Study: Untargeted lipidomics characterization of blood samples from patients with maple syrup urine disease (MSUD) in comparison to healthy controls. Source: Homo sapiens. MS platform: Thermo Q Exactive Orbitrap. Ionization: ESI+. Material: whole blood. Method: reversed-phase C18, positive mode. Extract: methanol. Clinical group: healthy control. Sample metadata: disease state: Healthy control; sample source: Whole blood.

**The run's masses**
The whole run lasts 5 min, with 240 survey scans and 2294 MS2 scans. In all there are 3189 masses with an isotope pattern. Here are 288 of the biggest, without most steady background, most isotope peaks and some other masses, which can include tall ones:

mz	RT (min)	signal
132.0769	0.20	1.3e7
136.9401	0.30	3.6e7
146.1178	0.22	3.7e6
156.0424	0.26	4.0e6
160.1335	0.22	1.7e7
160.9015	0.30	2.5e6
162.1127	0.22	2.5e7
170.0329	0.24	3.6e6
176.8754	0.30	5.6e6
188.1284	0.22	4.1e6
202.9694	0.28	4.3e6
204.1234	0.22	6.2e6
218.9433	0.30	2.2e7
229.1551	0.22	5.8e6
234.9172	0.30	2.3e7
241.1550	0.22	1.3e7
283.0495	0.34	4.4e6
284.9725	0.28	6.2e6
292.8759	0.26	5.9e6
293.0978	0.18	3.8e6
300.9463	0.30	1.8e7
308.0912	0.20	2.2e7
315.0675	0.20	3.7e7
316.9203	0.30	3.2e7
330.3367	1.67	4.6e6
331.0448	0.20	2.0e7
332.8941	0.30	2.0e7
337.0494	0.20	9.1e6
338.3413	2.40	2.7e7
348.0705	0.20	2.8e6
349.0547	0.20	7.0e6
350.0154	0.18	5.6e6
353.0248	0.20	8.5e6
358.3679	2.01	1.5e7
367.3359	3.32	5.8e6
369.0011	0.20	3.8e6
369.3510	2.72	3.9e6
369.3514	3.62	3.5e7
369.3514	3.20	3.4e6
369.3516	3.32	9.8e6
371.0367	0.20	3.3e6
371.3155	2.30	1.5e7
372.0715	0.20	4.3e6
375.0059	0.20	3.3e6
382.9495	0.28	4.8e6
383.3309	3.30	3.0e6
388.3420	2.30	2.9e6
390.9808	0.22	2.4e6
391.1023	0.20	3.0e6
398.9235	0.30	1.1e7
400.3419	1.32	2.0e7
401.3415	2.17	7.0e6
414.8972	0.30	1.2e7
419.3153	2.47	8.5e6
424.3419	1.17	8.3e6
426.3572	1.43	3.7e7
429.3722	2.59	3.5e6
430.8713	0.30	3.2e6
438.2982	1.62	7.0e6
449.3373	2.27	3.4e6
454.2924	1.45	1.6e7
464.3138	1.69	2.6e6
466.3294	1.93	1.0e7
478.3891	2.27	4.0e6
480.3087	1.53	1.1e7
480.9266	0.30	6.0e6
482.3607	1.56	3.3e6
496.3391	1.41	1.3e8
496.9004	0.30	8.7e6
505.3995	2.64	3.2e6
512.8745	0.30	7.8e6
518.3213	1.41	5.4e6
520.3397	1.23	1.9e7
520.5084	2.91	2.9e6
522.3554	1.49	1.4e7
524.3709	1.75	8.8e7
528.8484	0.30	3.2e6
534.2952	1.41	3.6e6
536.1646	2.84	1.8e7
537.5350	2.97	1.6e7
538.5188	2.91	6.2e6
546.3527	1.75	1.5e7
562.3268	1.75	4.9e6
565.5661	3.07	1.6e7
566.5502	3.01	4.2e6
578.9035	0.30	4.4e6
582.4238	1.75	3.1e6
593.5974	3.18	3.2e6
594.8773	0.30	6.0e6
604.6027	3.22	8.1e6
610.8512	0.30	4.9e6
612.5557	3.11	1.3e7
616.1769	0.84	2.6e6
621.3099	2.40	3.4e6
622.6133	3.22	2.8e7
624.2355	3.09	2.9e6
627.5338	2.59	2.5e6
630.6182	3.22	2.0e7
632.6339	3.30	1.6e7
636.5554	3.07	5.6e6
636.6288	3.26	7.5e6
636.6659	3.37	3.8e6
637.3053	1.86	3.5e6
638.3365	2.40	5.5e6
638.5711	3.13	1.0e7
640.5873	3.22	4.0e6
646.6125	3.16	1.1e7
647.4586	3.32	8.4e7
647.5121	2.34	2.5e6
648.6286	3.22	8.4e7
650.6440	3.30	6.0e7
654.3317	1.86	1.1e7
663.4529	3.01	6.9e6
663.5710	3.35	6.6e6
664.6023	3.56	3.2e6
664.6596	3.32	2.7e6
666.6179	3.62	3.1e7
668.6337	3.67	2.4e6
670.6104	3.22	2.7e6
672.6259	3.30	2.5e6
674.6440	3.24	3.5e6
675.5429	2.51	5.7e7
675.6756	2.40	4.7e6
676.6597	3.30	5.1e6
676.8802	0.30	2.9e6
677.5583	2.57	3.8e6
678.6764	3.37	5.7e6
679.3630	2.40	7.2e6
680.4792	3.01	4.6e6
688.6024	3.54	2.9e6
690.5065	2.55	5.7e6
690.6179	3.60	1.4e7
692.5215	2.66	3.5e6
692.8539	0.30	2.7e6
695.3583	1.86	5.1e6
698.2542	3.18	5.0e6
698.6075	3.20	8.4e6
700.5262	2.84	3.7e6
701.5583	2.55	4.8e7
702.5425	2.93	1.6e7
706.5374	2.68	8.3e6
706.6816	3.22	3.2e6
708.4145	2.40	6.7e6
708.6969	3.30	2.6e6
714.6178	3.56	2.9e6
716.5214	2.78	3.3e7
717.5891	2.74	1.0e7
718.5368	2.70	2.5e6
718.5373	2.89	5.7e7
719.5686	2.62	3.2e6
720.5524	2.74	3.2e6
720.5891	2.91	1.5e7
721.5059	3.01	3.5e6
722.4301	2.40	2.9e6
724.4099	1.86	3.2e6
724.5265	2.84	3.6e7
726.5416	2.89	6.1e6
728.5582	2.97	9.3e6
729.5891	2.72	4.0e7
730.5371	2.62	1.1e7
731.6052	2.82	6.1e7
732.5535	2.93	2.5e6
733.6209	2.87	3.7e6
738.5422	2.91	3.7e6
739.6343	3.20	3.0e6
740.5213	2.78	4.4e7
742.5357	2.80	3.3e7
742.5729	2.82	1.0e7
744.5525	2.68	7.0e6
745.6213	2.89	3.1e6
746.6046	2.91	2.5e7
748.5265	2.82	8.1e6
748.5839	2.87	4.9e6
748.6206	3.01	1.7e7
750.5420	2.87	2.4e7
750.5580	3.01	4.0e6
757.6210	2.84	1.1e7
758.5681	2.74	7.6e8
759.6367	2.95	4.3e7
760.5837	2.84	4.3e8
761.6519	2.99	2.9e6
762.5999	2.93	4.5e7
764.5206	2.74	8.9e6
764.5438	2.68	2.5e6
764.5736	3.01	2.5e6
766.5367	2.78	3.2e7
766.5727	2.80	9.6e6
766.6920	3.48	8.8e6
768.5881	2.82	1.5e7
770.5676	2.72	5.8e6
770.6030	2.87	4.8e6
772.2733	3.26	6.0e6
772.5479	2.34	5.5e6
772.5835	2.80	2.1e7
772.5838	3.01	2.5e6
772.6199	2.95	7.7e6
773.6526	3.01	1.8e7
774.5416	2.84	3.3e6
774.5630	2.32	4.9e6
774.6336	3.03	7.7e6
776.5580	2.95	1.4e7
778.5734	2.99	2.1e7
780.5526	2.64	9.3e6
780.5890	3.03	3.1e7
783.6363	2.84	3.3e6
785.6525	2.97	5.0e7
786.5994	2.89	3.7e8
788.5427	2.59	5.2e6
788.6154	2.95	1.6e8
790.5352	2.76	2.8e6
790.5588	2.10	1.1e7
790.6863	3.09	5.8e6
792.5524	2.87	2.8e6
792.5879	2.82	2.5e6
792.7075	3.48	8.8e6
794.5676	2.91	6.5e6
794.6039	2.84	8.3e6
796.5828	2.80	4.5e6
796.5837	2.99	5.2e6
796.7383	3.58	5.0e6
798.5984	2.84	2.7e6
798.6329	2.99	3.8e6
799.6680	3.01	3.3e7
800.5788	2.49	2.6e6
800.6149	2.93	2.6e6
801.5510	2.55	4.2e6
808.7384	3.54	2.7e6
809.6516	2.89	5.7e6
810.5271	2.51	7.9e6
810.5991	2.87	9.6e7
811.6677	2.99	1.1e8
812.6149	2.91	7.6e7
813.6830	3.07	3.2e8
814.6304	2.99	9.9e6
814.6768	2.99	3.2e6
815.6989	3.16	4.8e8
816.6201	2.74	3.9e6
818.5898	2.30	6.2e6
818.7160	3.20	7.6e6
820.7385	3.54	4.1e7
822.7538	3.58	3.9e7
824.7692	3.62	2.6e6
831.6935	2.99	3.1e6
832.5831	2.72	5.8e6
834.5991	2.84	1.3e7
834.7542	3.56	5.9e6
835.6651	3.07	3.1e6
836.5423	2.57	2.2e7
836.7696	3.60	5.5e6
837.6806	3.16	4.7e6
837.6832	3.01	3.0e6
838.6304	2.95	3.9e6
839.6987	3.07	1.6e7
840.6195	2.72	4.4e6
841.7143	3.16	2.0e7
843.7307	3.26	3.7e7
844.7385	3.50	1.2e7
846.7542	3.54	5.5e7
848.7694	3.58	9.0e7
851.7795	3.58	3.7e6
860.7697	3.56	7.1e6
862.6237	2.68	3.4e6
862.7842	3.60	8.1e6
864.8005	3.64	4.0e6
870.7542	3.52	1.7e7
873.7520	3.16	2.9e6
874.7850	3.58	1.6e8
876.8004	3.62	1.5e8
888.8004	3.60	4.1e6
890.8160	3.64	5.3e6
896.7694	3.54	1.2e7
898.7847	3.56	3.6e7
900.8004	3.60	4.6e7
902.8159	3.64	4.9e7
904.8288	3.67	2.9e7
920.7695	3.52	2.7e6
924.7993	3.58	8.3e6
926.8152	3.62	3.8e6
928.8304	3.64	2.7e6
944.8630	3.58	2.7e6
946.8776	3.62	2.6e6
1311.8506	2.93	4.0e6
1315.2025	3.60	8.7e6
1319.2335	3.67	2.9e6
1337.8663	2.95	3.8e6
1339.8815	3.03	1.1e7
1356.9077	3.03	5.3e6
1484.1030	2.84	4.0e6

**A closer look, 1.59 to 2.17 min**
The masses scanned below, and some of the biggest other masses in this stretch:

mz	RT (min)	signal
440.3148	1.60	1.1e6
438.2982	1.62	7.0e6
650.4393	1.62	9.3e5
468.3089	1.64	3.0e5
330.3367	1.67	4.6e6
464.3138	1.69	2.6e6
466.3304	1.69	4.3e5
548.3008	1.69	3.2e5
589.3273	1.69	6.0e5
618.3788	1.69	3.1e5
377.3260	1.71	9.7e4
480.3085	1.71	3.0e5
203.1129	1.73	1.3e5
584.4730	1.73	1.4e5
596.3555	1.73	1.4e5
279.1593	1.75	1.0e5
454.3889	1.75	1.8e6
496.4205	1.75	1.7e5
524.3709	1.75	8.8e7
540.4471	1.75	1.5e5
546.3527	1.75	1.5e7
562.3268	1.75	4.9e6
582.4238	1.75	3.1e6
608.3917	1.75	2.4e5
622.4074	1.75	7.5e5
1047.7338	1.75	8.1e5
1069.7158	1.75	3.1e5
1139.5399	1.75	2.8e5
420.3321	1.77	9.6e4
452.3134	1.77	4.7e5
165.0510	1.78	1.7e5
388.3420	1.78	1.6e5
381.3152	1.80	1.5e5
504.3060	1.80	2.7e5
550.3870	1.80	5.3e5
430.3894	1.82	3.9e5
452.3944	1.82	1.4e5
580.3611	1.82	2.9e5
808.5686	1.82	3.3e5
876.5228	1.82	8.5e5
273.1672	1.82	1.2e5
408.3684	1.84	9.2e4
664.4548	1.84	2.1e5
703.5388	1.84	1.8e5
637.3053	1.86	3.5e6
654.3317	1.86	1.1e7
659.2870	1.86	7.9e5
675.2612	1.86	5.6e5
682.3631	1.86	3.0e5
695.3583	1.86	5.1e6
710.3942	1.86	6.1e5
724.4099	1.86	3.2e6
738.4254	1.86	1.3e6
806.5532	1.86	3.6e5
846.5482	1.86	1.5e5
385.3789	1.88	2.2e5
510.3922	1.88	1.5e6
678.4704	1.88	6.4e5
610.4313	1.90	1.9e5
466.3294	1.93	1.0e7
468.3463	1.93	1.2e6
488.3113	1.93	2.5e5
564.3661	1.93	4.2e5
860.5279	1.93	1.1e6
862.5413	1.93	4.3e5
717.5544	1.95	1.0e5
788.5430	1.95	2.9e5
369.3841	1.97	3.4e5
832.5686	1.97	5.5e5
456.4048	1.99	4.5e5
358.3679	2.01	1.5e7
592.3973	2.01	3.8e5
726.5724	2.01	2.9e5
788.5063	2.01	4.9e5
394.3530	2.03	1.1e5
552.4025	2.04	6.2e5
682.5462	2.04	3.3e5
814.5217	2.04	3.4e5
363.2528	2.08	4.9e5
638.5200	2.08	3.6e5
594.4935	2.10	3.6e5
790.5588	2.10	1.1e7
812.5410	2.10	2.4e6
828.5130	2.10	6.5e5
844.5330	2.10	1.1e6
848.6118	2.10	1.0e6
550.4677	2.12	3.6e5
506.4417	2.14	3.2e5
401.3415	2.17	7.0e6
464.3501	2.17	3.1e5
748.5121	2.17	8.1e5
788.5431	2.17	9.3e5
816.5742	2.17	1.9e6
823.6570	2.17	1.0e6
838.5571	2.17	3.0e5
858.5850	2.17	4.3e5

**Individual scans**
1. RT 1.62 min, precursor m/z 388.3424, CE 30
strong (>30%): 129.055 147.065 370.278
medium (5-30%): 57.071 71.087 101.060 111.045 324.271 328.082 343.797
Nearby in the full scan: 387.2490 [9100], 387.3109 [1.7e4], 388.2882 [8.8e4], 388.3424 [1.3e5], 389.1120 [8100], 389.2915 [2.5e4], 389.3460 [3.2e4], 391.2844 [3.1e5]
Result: Likely Di(2-ethylhexyl) adipate, CCCCC(CC)COC(=O)CCCCC(=O)OCC(CC)CCCC (C22H42O4, [M+NH4]+). Likely class: Fatty Acyls. A better scan would help confirm this.
Structure candidates for C22H42O4 [M+NH4]+, most likely first:
- Di(2-ethylhexyl) adipate, CCCCC(CC)COC(=O)CCCCC(=O)OCC(CC)CCCC: 0.87
- not listed: 0.13

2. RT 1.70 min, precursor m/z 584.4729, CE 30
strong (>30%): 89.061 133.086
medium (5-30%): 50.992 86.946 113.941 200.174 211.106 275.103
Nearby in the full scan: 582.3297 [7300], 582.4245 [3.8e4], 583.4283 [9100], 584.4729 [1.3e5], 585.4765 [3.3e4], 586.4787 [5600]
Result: Assigned product ions: 133.086 C6H13O3+, 89.061 C4H9O2+. Tentative composition C30H66NO9+.

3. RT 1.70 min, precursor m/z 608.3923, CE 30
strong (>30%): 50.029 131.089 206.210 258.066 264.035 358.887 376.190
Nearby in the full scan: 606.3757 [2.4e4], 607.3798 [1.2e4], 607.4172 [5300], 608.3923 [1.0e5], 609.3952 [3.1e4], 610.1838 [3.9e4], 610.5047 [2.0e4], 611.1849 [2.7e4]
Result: Tentative composition C30H59NO9P+. A better scan would help confirm this.

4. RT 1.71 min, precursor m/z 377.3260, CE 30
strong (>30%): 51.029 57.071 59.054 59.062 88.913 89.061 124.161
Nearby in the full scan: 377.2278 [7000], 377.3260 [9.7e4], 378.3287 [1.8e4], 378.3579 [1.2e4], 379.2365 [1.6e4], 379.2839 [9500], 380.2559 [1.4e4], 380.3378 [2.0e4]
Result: Tentative composition C21H45O5+. Some main peaks are unassigned, so the spectrum may be mixed.

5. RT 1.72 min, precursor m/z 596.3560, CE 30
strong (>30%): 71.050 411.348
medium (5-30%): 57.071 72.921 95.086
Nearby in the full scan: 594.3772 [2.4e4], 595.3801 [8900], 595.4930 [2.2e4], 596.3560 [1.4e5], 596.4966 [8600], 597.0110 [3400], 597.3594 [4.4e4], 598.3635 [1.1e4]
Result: Fragments: 411.348 C25H47O4+, 95.086 C7H11+, 71.050 C4H7O+, 57.071 C4H9+. Tentative composition C28H55NO10P+. Likely class: Glycerophospholipids.

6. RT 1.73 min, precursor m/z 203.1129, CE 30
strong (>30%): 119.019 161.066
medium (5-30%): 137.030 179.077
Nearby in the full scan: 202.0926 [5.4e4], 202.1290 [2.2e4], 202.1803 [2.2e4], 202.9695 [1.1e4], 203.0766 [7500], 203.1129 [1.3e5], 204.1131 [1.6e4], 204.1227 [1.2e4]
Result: Probably not a sample metabolite as such: magnesium adduct ion, MgC8H19O4+.

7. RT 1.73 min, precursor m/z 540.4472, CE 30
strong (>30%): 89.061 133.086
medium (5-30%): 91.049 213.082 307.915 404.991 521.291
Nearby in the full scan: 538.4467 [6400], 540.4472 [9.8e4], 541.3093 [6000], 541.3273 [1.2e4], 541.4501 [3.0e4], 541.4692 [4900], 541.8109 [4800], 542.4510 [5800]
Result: Ion C28H62NO8+, likely [M+NH4]+ of C28H58O8; structure open.
Structure candidates for C28H58O8 [M+NH4]+, most likely first:
- CCCCCCCCCCCCCCOCCOCCOCCOCCOCCOCCOCCO: 0.39
- not listed: 0.61

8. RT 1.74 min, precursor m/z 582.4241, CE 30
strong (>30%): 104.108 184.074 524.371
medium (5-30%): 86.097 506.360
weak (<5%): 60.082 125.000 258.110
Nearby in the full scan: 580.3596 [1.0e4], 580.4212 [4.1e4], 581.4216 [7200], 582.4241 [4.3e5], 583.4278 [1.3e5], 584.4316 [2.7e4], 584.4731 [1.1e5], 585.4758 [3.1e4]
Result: No formula scored well. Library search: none.

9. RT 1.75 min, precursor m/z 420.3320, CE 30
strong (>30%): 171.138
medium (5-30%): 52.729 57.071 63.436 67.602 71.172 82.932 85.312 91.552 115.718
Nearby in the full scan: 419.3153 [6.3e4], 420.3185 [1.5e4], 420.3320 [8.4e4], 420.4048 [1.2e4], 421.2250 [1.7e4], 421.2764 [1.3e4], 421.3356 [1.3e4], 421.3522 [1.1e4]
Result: Fragments: 171.138 C10H19O2+, 57.071 C4H9+. [M+NH4]+ of C22H42O6; a weak lead is Triethylene glycol bis(2-ethylhexanoate), CCCCC(CC)C(=O)OCCOCCOCCOC(=O)C(CC)CCCC or something close to it.
Structure candidates for C22H42O6 [M+NH4]+, most likely first:
- Triethylene glycol bis(2-ethylhexanoate), CCCCC(CC)C(=O)OCCOCCOCCOC(=O)C(CC)CCCC: 0.28
- not listed: 0.72

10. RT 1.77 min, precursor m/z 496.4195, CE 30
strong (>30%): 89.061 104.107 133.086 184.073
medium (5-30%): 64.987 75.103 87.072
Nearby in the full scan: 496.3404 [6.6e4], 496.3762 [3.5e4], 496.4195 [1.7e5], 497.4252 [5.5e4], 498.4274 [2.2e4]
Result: No formula scored well. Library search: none.

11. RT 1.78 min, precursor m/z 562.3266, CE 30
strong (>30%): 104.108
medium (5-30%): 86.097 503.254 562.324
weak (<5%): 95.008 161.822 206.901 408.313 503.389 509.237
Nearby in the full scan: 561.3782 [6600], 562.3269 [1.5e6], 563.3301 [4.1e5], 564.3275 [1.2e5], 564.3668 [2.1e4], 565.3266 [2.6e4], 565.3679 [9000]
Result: Assigned ions: 104.108 C5H14NO+, 86.097 C5H12N+. Tentatively the lipid LPC 18:0 (C26H54NO7P, [M+K]+).

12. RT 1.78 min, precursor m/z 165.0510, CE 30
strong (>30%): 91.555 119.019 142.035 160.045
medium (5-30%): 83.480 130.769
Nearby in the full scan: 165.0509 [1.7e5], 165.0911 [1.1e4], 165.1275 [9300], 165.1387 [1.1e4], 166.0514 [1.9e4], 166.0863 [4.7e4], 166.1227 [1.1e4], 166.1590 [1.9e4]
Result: Probably not a sample metabolite as such: magnesium adduct ion, MgC6H9N2O2+.

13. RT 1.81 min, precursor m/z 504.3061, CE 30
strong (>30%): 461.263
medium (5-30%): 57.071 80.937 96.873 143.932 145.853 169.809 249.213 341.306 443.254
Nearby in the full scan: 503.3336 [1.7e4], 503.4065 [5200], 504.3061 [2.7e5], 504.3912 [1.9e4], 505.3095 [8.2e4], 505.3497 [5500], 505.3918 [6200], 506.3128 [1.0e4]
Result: Composition C23H48NNaO7P+; not identified further. A better scan would help confirm this.

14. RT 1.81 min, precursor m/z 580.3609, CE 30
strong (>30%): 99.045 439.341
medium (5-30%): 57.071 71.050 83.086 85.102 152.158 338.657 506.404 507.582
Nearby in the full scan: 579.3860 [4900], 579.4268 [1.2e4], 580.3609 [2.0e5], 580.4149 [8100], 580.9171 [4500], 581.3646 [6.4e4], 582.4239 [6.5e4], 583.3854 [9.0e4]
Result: Composition C28H55NO9P+; not identified further. A better scan would help confirm this.

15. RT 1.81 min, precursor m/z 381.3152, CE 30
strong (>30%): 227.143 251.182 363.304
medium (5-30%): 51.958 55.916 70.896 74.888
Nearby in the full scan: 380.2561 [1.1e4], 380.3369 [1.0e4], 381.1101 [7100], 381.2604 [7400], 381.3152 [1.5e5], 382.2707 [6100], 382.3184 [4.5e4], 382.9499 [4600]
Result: Tentative composition C27H41O+. Another ion of the same compound would help confirm this.

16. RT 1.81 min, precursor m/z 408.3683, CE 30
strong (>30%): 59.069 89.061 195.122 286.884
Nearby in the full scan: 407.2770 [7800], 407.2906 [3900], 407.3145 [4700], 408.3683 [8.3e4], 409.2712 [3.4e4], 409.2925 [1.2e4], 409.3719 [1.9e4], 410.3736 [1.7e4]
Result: Tentative composition C22H50NO5+.

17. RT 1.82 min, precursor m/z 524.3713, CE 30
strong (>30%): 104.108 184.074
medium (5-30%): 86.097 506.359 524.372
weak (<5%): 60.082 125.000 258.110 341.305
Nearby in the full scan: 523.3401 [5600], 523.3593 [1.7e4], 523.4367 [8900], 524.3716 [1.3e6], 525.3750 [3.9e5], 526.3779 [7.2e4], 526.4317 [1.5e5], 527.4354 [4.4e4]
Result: Elutes with scan 11, and the two masses fit one molecule, C26H54NO7P, as [M+K]+ there and [M+H]+ here. Assigned product ions: 184.074 C5H15NO4P+, 104.108 C5H14NO+. LPC 18:0, C26H54NO7P, [M+H]+; lysophosphatidylcholine by its class-specific fragments. The spectrum gives chain length, not branching or attachment site.

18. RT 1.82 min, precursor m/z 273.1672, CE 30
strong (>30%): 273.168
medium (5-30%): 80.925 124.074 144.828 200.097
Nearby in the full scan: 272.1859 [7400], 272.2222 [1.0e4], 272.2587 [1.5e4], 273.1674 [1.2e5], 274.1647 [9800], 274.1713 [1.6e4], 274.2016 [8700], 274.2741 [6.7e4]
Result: Tentative composition C12H26NaO5+. Another ion of the same compound would help confirm this.

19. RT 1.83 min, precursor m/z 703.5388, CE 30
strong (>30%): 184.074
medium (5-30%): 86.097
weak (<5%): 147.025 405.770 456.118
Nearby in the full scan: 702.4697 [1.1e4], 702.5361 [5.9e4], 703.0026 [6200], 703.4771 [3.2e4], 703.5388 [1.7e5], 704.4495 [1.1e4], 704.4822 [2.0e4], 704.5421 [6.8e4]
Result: Fragments: 184.074 C5H15NO4P+, 86.097 C5H12N+. Likely the lipid PC O-30:3 (C38H72NO7P, [M+NH4]+).

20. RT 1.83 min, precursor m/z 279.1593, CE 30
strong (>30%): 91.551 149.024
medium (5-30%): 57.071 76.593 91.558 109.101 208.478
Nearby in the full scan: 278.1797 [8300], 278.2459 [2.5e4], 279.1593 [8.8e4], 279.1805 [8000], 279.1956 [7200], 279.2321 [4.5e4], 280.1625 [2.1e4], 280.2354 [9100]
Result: Assigned ions: 149.024 C8H5O3+, 57.071 C4H9+. [M+H]+ of C16H22O4; a weak lead is Dibutyl phthalate, CCCCOC(=O)c1ccccc1C(=O)OCCCC or something close to it. Likely class: Benzene and substituted derivatives.
Structure candidates for C16H22O4 [M+H]+, most likely first:
- Dibutyl phthalate, CCCCOC(=O)c1ccccc1C(=O)OCCCC: 0.41
- Diisobutyl phthalate, CC(C)COC(=O)c1ccccc1C(=O)OCC(C)C: 0.12
- MEHP, CCCCC(CC)COC(=O)c1ccccc1C(=O)O: 0.07
- Octyl hydrogen phthalate, CCCCCCCCOC(=O)c1ccccc1C(=O)O: 0.05
- not listed: 0.35

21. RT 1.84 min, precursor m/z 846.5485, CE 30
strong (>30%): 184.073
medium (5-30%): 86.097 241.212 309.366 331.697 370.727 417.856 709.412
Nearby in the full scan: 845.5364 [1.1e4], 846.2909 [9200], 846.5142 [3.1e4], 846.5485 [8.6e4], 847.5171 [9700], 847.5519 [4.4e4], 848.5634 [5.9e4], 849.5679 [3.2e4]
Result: Fragments: 184.073 C5H15NO4P+, 86.097 C5H12N+. Ion C44H81NO12P+, likely [M+H]+ of C44H80NO12P; structure open.
Structure candidates for C44H80NO12P [M+H]+, most likely first:
- CCCCCCCCCCCCCCCC(=O)OCC(COP(=O)([O-])OCC[N+](C)(C)C)OC(=O)CCCC=CCC1C2CC(OO2)C1C=CC(CCCCC)OO: 0.09
- CCCCCCC=CCCCCCCCC(=O)OC(COC(=O)CCCCC(=O)CC1C(O)CC(O)C1C=CC(O)CCCCC)COP(=O)([O-])OCC[N+](C)(C)C: 0.05
- CCCCCCC=CCCCCCCCC(=O)OCC(COP(=O)([O-])OCC[N+](C)(C)C)OC(=O)CCCCC(=O)CC1C(O)CC(O)C1C=CC(O)CCCCC: 0.04
- CCC=CCC(O)C=CC1OC(O)CC(O)C1CC=CCCCC(=O)OC(COC(=O)CCCCCCCCCCCCCCC)COP(=O)([O-])OCC[N+](C)(C)C: 0.03
- not listed: 0.79

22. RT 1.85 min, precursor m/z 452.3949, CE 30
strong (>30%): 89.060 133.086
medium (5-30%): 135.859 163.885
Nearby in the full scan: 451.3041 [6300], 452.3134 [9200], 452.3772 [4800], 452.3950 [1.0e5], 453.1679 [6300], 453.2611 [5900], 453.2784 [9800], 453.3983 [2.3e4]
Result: [M+NH4]+ of C24H50O6; a weak lead is CCCCCCCCCCCCCCOCCOCCOCCOCCOCCO or something close to it. Likely class: Organooxygen compounds. A better scan would help confirm this.

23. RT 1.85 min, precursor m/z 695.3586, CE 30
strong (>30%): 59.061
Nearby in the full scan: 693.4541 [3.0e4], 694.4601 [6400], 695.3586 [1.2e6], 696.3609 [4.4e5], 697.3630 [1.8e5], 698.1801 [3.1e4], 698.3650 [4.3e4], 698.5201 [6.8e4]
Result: Tentative composition C35H57N2O8P2+. Another ion of the same compound would help confirm this.

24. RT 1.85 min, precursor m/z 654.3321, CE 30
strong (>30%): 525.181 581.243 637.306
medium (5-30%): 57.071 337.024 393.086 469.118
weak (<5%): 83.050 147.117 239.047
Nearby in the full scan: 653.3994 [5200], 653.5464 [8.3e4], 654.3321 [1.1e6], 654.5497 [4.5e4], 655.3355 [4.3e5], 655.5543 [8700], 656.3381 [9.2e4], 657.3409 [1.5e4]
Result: Tentative composition C33H54NO8P2+. Another ion of the same compound would help confirm this.

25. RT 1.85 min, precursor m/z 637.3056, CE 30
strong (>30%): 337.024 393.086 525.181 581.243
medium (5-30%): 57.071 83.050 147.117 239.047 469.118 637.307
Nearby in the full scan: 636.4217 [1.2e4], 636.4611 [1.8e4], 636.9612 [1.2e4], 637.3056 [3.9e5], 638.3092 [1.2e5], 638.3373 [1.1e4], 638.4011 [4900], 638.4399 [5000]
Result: Elutes with scan 24, and together they fit one molecule, C33H50O8P2, as [M+NH4]+ there and [M+H]+ here. So this ion is probably C33H51O8P2+.

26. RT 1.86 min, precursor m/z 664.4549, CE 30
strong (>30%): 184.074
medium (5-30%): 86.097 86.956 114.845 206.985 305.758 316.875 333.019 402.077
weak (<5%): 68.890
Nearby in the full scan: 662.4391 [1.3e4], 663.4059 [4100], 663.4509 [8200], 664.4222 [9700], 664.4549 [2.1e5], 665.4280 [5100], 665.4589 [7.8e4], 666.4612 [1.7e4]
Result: Peaks explained: 184.074 C5H15NO4P+, 86.097 C5H12N+. Tentative composition C34H67NO9P+.
Structure candidates, most likely first:
- COCCCCCCCCCCCC(=O)OCC(COP(=O)([O-])OCC[N+](C)(C)C)OC(=O)CCCCCCCCCCCOC as [M+H-H2O]+: 0.11
- CCCCCCCCCCCCCCCC(=O)OCCC(COP(=O)(O)OCC[N+](C)(C)C)OC(=O)CCCCCCCC=O as [M]+: 0.04
- not listed: 0.85

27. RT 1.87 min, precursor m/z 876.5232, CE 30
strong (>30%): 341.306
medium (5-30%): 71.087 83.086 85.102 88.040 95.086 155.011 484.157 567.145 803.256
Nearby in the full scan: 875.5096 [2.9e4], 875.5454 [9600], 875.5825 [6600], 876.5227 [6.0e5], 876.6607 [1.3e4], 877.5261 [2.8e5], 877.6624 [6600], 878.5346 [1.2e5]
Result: No formula scored well. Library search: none.

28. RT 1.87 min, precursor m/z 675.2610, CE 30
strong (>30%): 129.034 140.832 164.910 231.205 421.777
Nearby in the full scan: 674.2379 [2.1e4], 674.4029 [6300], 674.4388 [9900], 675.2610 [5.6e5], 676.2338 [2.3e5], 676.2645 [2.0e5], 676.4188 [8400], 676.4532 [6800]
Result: Elutes with scan 24, and together they fit one molecule, C33H50O8P2, as [M+NH4]+ there and [M+K]+ here. The ion is then C33H50KO8P2+.

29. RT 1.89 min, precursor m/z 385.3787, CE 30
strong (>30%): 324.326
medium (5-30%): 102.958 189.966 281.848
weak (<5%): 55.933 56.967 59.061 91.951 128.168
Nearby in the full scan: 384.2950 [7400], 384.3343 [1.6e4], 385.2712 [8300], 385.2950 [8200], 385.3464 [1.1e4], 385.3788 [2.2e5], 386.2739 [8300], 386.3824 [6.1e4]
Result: Tentative composition C23H49N2O2+. A better scan would help confirm this.

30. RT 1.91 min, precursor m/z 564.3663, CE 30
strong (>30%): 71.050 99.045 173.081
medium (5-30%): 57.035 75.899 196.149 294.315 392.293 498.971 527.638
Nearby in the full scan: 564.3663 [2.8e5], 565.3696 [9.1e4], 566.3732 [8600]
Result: Fragment formulas: 173.081 C8H13O4+, 99.045 C5H7O2+, 71.050 C4H7O+. Tentative composition C28H55NO8P+. Likely class: Glycerophospholipids.

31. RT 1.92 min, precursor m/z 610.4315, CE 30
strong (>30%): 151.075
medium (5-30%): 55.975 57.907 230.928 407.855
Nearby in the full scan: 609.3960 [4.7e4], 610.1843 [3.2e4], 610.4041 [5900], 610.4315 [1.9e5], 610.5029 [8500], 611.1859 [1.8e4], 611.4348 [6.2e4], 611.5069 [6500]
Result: Tentative composition C34H60NO8+.

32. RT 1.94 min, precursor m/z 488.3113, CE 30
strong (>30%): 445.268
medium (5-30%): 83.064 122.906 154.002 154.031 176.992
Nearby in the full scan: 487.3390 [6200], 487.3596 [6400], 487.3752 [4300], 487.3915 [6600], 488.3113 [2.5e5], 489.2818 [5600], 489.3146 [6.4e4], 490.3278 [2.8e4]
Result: Tentative composition C23H48NNaO6P+. A better scan would help confirm this.

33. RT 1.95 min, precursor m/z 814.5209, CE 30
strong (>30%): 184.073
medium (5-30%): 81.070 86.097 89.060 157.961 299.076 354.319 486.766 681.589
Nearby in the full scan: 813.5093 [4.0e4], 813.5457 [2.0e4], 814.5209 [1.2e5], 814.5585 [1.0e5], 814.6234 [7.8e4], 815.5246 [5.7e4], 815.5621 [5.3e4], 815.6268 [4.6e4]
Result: No formula scored well. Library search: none. The spectrum may be mixed.

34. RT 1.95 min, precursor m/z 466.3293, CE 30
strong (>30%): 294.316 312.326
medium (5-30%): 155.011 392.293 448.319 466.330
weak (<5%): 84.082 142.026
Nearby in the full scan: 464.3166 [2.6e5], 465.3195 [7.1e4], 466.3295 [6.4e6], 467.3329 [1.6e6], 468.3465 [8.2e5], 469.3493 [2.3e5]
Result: Tentative composition C23H49NO6P+. Another ion of the same compound would help confirm this.

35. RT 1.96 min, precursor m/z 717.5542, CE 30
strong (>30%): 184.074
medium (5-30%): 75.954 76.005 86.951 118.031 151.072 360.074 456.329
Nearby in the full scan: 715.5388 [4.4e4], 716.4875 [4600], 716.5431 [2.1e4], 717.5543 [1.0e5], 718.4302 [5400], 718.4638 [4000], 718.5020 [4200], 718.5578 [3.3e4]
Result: Fragment formulas: 184.074 C5H15NO4P+, 151.072 C4H11N2O4+. Ion C39H78N2O7P+, likely [M+H]+ of C39H77N2O7P; structure open.

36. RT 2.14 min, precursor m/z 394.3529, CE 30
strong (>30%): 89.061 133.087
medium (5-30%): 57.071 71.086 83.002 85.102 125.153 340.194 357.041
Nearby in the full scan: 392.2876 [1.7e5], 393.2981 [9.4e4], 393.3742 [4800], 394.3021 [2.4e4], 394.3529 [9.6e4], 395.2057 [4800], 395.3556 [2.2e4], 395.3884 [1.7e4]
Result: Fragment formulas: 85.102 C6H13+, 71.086 C5H11+, 57.071 C4H9+. Ion C21H48NO5+, likely [M+NH4]+ of C21H44O5; structure open.
Structure candidates for C21H44O5 [M+NH4]+, most likely first:
- 2-[2-[2-(2-tridecoxyethoxy)ethoxy]ethoxy]ethanol, CCCCCCCCCCCCCOCCOCCOCCOCCO: 0.43
- 1-[2-[2-[2-(2-propoxyethoxy)ethoxy]ethoxy]ethoxy]decane, CCCCCCCCCCOCCOCCOCCOCCOCCC: 0.05
- not listed: 0.52

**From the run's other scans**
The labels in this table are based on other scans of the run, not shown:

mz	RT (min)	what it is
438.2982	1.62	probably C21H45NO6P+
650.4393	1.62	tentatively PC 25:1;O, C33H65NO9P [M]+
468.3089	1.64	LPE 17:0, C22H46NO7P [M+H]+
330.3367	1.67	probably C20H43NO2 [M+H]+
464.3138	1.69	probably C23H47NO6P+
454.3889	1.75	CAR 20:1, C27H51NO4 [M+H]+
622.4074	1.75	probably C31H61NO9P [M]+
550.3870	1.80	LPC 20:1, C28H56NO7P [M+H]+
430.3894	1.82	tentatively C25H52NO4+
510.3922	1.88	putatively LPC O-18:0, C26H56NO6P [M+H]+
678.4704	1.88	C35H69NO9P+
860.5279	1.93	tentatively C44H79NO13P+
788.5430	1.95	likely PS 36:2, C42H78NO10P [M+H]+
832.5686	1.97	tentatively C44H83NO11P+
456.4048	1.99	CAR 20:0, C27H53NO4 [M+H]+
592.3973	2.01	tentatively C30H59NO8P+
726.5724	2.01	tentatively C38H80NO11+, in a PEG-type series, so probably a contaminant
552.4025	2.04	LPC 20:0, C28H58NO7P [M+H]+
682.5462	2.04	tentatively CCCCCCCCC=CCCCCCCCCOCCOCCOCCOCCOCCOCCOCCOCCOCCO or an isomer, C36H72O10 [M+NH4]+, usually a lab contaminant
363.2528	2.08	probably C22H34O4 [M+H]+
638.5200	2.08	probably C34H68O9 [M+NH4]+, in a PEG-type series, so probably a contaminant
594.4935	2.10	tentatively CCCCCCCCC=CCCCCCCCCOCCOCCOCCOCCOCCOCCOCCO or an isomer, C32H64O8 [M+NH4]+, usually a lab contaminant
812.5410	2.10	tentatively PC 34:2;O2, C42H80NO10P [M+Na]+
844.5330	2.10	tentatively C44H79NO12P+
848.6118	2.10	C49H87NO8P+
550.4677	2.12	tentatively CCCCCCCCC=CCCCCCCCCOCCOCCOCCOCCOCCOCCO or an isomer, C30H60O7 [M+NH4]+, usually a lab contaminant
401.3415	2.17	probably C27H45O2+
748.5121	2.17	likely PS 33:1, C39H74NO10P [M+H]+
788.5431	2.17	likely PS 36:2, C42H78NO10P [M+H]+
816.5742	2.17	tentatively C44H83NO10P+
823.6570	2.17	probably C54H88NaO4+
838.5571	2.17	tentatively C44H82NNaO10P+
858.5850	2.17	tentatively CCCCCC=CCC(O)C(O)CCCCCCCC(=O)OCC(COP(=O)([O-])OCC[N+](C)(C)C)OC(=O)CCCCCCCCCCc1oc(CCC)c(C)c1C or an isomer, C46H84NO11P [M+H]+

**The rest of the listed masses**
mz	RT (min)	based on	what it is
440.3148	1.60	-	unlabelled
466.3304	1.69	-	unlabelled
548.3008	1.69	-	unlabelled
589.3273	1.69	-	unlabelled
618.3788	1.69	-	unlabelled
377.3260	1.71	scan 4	tentatively C21H45O5+ (the spectrum may be mixed)
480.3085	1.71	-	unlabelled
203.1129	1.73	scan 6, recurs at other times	probably a magnesium adduct ion (perhaps background, or a peak's tail)
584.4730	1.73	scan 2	tentatively C30H66NO9+
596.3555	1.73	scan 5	tentatively C28H55NO10P+
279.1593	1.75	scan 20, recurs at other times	tentatively Dibutyl phthalate or an isomer, C16H22O4 [M+H]+, usually a lab contaminant (perhaps background, or a peak's tail)
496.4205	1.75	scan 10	unlabelled
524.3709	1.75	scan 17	LPC 18:0, C26H54NO7P [M+H]+
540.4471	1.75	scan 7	probably C28H58O8 [M+NH4]+
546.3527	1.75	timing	probably [M+Na]+ of the molecule that gives 524.3709 (LPC 18:0)
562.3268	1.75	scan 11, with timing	probably [M+K]+ of the molecule that gives 524.3709 (LPC 18:0)
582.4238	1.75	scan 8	unlabelled
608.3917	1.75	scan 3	tentatively C30H59NO9P+
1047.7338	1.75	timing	probably [2M+H]+ of the molecule that gives 524.3709 (LPC 18:0)
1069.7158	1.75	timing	probably [2M+Na]+ of the molecule that gives 524.3709 (LPC 18:0)
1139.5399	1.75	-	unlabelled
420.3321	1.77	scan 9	tentatively Triethylene glycol bis(2-ethylhexanoate) or an isomer, C22H42O6 [M+NH4]+, usually a lab contaminant
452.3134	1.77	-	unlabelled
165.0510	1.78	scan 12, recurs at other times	probably a magnesium adduct ion (perhaps background, or a peak's tail)
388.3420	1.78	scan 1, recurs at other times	likely Di(2-ethylhexyl) adipate, C22H42O4 [M+NH4]+, usually a lab contaminant (perhaps background, or a peak's tail)
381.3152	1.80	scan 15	tentatively C27H41O+
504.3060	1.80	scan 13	probably C23H48NNaO7P+
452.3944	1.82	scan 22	tentatively CCCCCCCCCCCCCCOCCOCCOCCOCCOCCO or an isomer, C24H50O6 [M+NH4]+, usually a lab contaminant
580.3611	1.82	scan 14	probably C28H55NO9P+
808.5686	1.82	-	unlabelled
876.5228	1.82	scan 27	unlabelled
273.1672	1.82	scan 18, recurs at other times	tentatively C12H26NaO5+ (perhaps background, or a peak's tail)
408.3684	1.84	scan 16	tentatively C22H50NO5+
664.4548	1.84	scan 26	tentatively C34H67NO9P+
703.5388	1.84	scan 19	likely PC O-30:3, C38H72NO7P [M+NH4]+
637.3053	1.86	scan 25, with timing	probably [M+H]+ of the molecule that gives 654.3317 (tentatively C33H50O8P2)
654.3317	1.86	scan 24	tentatively C33H54NO8P2+, which with 637.3053, 659.2870 and 675.2612 fits [M+NH4]+ of C33H50O8P2
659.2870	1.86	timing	probably [M+Na]+ of the molecule that gives 654.3317 (tentatively C33H50O8P2)
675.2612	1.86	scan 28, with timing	probably [M+K]+ of the molecule that gives 654.3317 (tentatively C33H50O8P2)
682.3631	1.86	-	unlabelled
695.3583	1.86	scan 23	tentatively C35H57N2O8P2+
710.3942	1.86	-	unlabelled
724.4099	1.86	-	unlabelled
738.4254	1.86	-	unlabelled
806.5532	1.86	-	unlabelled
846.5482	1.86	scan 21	probably C44H80NO12P [M+H]+
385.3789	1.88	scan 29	tentatively C23H49N2O2+
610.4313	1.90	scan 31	tentatively C34H60NO8+
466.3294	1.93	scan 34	tentatively C23H49NO6P+
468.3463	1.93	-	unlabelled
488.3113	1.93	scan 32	tentatively C23H48NNaO6P+
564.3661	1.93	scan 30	tentatively C28H55NO8P+
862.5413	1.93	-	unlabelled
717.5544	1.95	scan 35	probably C39H77N2O7P [M+H]+
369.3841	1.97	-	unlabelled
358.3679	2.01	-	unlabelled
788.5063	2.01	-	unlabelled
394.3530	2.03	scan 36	probably C21H44O5 [M+NH4]+
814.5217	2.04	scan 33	unlabelled
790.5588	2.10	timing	probably [M+H]+ of the molecule that gives 812.5410 (tentatively PC 34:2;O2)
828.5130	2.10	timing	probably [M+K]+ of the molecule that gives 812.5410 (tentatively PC 34:2;O2)
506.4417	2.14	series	probably an ethoxylated polymer, one of a series 44.026 Da apart in neutral mass
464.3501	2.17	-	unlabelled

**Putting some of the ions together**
- At 1.75 min, 5 masses probably come from one molecule, LPC 18:0 (C26H54NO7P): 524.3709 [M+H]+, 546.3527 [M+Na]+, 562.3268 [M+K]+, 1047.7338 [2M+H]+ and 1069.7158 [2M+Na]+.
- At 1.86 min, 4 masses probably come from one molecule, C33H50O8P2: 654.3317 [M+NH4]+, 637.3053 [M+H]+, 659.2870 [M+Na]+ and 675.2612 [M+K]+.
- At 2.10 min, 3 masses probably come from one molecule, tentatively PC 34:2;O2 (C42H80NO10P): 812.5410 [M+Na]+, 790.5588 [M+H]+ and 828.5130 [M+K]+.